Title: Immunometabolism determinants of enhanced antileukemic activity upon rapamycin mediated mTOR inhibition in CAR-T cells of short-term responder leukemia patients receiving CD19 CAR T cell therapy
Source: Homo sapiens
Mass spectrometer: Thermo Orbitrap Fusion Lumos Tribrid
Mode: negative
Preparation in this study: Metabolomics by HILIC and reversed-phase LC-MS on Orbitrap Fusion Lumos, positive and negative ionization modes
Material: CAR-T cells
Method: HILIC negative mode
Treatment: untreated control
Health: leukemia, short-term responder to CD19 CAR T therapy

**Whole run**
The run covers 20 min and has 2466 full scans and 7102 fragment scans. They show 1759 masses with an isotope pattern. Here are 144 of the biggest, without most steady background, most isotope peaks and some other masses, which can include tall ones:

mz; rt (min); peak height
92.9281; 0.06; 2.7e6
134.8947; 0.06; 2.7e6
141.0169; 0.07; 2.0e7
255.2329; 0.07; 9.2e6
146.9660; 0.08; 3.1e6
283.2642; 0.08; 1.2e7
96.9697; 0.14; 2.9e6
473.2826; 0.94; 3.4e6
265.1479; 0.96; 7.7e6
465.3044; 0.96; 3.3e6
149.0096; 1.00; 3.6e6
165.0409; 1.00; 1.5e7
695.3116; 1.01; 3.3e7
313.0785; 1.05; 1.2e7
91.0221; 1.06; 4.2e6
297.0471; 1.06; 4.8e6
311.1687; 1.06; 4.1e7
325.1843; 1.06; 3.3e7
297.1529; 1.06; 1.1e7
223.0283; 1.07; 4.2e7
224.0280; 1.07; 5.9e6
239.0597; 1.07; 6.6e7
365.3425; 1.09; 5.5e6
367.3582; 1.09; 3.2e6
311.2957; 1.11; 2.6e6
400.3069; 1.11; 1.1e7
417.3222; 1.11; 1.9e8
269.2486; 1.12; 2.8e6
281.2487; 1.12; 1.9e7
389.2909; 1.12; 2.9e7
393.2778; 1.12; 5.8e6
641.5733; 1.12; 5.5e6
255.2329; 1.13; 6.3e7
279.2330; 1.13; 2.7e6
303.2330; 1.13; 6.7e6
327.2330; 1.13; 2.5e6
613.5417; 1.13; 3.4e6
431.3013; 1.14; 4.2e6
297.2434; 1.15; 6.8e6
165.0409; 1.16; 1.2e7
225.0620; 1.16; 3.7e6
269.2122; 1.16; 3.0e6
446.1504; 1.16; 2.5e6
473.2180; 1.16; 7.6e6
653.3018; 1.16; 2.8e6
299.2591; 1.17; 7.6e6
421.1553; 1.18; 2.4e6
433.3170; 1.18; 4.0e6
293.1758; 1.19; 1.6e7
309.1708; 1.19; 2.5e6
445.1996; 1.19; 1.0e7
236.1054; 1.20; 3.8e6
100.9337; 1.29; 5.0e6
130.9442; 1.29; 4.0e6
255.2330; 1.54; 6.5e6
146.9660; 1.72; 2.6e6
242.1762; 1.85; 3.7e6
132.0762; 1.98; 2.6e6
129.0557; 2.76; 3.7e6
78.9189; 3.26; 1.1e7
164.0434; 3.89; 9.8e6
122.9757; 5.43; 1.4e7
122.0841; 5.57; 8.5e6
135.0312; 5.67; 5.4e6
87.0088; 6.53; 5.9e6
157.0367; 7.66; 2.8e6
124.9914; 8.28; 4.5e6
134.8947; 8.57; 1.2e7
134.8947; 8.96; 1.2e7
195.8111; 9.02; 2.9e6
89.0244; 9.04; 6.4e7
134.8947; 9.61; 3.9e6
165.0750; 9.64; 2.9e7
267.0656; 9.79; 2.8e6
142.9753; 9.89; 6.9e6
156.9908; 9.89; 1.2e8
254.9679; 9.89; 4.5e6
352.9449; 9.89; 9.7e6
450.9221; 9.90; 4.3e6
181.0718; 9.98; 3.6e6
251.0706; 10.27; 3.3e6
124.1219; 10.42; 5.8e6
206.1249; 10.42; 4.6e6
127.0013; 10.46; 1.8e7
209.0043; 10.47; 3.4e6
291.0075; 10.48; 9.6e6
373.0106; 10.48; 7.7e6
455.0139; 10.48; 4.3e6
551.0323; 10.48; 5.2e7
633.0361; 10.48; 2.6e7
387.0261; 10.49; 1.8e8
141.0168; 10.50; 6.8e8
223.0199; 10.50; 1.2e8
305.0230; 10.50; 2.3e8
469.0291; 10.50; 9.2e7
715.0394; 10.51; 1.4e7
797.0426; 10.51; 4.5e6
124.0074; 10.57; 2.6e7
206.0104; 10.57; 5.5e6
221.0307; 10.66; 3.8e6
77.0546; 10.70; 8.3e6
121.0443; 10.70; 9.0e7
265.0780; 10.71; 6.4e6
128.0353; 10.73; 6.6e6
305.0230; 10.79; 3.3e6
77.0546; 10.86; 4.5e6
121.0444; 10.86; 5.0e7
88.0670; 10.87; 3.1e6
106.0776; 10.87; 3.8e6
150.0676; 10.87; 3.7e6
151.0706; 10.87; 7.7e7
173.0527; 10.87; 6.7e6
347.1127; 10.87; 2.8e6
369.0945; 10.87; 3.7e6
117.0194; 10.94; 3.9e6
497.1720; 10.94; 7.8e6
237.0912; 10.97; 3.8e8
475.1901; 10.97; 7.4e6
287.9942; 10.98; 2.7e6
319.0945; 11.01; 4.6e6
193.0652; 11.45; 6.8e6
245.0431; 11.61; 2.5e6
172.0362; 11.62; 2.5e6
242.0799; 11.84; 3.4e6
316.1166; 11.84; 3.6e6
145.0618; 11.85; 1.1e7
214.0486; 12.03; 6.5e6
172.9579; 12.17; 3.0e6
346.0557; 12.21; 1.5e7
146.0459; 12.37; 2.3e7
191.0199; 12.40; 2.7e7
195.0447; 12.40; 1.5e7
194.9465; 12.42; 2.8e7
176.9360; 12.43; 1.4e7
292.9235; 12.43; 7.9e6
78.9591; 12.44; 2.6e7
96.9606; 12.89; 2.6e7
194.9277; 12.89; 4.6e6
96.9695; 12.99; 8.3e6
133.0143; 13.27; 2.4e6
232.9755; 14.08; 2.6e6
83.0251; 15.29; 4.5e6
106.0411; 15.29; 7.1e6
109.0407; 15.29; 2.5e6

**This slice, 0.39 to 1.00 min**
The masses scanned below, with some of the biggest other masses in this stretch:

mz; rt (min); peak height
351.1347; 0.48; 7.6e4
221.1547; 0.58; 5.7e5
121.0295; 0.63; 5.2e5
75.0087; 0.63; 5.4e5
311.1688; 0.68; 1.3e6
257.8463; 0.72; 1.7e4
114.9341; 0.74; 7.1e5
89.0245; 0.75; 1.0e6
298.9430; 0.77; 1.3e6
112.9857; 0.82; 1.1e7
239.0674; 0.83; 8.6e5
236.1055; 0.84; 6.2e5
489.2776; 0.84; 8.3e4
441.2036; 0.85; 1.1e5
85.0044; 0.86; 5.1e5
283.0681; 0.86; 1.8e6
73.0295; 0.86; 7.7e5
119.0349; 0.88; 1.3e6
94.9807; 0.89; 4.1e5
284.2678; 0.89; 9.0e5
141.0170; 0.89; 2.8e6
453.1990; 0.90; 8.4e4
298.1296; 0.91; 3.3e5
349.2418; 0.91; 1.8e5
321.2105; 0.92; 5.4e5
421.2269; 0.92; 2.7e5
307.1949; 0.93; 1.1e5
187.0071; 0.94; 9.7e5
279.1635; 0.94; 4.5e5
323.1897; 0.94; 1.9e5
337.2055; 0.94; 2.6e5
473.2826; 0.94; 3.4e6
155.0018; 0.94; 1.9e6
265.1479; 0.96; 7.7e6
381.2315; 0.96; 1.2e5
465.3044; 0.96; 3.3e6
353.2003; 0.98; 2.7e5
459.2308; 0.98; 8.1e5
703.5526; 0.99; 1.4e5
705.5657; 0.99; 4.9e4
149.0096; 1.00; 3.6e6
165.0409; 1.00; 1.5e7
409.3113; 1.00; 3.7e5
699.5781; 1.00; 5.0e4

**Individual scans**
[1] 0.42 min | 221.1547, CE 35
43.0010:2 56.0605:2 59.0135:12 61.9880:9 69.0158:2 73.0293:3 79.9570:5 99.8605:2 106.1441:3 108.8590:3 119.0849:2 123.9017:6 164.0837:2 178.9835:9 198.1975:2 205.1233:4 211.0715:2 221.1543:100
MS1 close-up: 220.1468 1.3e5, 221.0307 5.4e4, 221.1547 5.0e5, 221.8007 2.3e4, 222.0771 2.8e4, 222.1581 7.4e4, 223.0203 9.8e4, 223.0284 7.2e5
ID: Composition C14H21O2-; not identified further.

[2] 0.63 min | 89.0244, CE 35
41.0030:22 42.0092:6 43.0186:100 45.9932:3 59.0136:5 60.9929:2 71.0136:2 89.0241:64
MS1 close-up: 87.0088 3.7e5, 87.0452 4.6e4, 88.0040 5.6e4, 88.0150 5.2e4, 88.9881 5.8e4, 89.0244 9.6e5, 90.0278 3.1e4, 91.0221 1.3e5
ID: Composition C3H5O3-; not identified further.
Peak assignments:
89.0241 C3H5O3- precursor
59.0136 C2H3O2- (CH2O lost)
43.0186 C2H3O- (CH2O2 lost)
41.0030 C2HO- (CH4O2 lost)

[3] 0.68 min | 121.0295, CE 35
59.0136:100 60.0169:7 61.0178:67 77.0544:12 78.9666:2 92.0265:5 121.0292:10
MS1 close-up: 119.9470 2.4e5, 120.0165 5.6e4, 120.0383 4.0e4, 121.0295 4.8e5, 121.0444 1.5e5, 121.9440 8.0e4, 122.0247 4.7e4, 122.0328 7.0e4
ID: C7H5O2-; most likely C7H6O2 as [M-H]-. No structure assigned.

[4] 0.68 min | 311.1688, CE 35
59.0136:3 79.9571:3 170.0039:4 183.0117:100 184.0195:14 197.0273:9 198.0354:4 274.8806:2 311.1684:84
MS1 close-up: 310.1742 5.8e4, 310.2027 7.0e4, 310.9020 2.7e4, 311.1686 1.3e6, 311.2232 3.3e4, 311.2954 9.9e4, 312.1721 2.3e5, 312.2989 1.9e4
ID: C17H27O3S-; most likely C17H28O3S as [M-H]-. No structure assigned. Likely class: Benzene and substituted derivatives.
Possible structures for C17H28O3S [M-H]- (probability):
4-undecan-3-ylbenzenesulfonic acid, CCCCCCCCC(CC)c1ccc(S(=O)(=O)O)cc1 0.13
4-undecan-6-ylbenzenesulfonic acid, CCCCCC(CCCCC)c1ccc(S(=O)(=O)O)cc1 0.11
C11-LAS, CCCCCCC(CCCC)c1ccc(S(=O)(=O)O)cc1 0.07
4-undecan-2-ylbenzenesulfonic acid, CCCCCCCCCC(C)c1ccc(S(=O)(=O)O)cc1 0.07
none of these 0.62
Peak assignments:
311.1684 C17H27O3S- precursor
197.0273 C9H9O3S- (C8H18 lost)
184.0195 C8H8O3S-•
183.0117 C8H7O3S- (C9H20 lost)

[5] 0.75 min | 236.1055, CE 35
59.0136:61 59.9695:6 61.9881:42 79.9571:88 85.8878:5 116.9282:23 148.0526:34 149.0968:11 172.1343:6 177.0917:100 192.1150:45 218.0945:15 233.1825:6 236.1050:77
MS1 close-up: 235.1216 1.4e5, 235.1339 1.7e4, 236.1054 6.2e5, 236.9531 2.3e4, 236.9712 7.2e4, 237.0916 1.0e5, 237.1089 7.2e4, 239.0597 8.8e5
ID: Mass differences fit H2O to 218.0945, CO2 to 192.1150. Small ions: 172.1343 C9H18NO2-, 59.0136 C2H3O2-.

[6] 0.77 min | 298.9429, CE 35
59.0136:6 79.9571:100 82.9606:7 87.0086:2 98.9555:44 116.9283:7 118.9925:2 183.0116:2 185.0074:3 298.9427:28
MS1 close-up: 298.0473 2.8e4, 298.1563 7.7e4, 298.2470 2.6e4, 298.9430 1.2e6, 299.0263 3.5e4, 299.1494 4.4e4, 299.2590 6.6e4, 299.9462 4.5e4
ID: Reads as inorganic or metal-containing ion.

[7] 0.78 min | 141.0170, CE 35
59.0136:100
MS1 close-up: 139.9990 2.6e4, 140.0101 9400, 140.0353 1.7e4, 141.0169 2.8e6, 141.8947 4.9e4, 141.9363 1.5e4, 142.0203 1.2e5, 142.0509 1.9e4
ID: Probably not a sample metabolite as such: salt cluster ion, C4H6O4Na-. This scan alone may not settle the call.

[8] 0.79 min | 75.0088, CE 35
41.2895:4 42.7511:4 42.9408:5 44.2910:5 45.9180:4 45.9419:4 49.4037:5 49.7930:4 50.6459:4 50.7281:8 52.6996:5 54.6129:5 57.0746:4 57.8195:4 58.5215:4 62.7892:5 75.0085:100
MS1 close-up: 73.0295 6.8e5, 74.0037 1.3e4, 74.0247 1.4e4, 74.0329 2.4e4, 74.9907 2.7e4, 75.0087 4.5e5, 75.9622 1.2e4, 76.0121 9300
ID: Composition C2H3O3-; not identified further.

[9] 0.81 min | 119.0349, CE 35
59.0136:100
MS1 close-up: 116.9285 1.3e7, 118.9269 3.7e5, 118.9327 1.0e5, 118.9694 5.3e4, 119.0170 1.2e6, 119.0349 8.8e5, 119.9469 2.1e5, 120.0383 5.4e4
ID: Composition C4H7O4-; not identified further. This ion alone may not settle the call. The spectrum may be mixed.
Peak assignments:
59.0136 C2H3O2- (C2H4O2 lost)

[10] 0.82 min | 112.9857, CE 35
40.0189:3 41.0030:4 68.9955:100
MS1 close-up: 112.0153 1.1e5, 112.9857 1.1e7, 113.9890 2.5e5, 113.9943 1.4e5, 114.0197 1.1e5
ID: Composition C2F3O2-; not identified further. Likely class: Carboxylic acids and derivatives. May be an in-source fragment.
Peak assignments:
68.9955 CF3- (CO2 lost)

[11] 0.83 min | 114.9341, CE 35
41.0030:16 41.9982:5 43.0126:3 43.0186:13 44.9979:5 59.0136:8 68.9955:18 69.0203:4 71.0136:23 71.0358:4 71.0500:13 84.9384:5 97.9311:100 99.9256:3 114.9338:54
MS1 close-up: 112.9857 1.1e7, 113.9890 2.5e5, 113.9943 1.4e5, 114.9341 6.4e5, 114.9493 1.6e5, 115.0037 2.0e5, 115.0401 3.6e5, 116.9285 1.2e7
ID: Unknown. The spectrum may be mixed.

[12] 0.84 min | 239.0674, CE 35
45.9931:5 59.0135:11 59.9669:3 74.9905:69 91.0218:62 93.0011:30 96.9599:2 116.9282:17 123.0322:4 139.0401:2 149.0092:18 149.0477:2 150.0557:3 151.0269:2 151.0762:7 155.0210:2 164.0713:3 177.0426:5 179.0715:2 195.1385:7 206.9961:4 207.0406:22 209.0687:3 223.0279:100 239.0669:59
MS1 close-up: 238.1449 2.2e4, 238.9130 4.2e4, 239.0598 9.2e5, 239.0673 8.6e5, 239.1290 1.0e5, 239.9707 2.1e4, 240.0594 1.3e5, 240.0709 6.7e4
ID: Small ions: 151.0762 C9H11O2-, 59.0135 C2H3O2-. The spectrum may be mixed.

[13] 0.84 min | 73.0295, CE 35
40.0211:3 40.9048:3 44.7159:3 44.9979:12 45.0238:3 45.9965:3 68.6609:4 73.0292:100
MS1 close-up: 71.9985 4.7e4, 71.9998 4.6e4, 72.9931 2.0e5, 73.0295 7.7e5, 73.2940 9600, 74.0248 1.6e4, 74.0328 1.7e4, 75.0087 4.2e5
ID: Composition C3H5O2-; not identified further.

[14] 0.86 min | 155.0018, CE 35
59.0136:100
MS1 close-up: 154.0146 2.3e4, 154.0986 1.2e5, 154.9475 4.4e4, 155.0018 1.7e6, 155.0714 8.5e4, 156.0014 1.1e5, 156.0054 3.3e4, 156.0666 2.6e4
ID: Ion formula probably C3H7O5S-. This spectrum alone may not be enough to confirm it.
Possible structures for C3H8O5S [M-H]- (probability):
LLQ, O=S(=O)(O)CC(O)CO 0.45
2,2-dihydroxypropane-1-sulfonic acid, CC(O)(O)CS(=O)(=O)O 0.03
none of these 0.52
Peak assignments:
59.0136 C2H3O2- (CH4O3S lost)

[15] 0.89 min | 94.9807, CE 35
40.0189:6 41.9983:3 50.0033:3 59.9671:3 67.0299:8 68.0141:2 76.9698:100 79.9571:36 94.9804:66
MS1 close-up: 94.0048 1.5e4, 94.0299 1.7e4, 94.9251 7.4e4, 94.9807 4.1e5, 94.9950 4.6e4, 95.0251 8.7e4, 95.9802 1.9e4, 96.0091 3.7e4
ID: Reads as inorganic or metal-containing ion.

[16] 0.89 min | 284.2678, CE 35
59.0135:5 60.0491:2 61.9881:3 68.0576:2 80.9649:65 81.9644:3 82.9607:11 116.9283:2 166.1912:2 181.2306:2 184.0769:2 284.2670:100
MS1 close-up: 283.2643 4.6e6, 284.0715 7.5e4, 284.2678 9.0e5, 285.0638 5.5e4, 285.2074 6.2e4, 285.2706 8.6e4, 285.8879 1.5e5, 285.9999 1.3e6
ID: Composition C18H35O2-; not identified further. What was isolated is the M+1 isotope of that ion.

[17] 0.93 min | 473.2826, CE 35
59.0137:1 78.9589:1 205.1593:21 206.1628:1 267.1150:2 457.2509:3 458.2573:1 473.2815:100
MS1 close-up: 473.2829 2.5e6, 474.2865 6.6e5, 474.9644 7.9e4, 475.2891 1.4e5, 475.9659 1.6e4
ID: C28H42O4P-; most likely C28H43O4P as [M-H]-. No structure assigned.
Possible structures for C28H43O4P [M-H]- (probability):
bis(2,4-ditert-butylphenyl) hydrogen phosphate, CC(C)(C)c1ccc(OP(=O)(O)Oc2ccc(C(C)(C)C)cc2C(C)(C)C)c(C(C)(C)C)c1 0.44
bis(3,5-ditert-butyl-4-hydroxyphenyl)phosphinic acid, CC(C)(C)c1cc(P(=O)(O)c2cc(C(C)(C)C)c(O)c(C(C)(C)C)c2)cc(C(C)(C)C)c1O 0.11
bis(3,5-ditert-butylphenyl) hydrogen phosphate, CC(C)(C)c1cc(OP(=O)(O)Oc2cc(C(C)(C)C)cc(C(C)(C)C)c2)cc(C(C)(C)C)c1 0.04
none of these 0.41
Peak assignments:
473.2815 C28H42O4P- precursor
457.2509 C27H38O4P- (CH4 lost)
267.1150 C14H20O3P-
205.1593 C14H21O-

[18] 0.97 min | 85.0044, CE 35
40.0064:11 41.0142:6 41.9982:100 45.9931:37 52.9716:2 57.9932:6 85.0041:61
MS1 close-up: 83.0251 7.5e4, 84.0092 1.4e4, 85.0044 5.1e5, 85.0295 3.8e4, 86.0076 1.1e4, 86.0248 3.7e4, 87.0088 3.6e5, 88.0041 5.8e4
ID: Composition C2HN2O2-; not identified further.
Peak assignments:
85.0041 C2HN2O2- precursor
57.9932 CNO2- (HCN lost)
41.9982 CNO- (HNCO lost)

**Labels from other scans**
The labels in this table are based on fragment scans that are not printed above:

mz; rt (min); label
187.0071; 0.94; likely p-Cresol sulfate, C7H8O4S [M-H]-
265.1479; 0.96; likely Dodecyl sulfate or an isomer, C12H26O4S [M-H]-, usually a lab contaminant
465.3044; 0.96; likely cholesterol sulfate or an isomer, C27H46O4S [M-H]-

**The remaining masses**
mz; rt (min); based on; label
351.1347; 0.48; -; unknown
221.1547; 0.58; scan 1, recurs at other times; probably C14H21O2- (perhaps background, or a peak's tail)
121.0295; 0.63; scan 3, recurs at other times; probably C7H6O2 [M-H]- (perhaps background, or a peak's tail)
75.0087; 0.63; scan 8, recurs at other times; probably C2H3O3- (perhaps background, or a peak's tail)
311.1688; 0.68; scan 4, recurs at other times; probably C17H28O3S [M-H]- (perhaps background, or a peak's tail)
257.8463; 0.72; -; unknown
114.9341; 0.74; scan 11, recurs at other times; unknown (perhaps background, or a peak's tail)
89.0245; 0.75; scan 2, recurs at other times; C3H5O3- (perhaps background, or a peak's tail)
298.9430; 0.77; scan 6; probably an inorganic or metal-containing ion
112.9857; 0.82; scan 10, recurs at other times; C2F3O2- (perhaps background, or a peak's tail)
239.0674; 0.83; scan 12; unknown
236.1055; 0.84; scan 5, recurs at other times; unknown (perhaps background, or a peak's tail)
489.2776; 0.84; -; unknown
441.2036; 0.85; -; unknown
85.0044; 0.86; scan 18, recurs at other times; C2HN2O2- (perhaps background, or a peak's tail)
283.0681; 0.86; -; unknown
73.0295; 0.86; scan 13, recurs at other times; probably C3H5O2- (perhaps background, or a peak's tail)
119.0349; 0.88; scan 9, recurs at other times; probably C4H7O4- (the spectrum may be mixed) (perhaps background, or a peak's tail)
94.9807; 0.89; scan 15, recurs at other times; probably an inorganic or metal-containing ion (perhaps background, or a peak's tail)
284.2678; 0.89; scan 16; perhaps an isotope peak of C18H35O2-
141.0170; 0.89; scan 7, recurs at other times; probably a salt cluster ion (perhaps background, or a peak's tail)
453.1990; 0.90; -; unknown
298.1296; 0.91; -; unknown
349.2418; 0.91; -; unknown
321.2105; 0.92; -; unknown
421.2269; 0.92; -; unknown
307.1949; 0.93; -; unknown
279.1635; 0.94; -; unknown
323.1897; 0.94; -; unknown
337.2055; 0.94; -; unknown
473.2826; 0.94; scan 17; probably C28H43O4P [M-H]-
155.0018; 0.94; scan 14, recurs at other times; tentatively C3H7O5S- (perhaps background, or a peak's tail)
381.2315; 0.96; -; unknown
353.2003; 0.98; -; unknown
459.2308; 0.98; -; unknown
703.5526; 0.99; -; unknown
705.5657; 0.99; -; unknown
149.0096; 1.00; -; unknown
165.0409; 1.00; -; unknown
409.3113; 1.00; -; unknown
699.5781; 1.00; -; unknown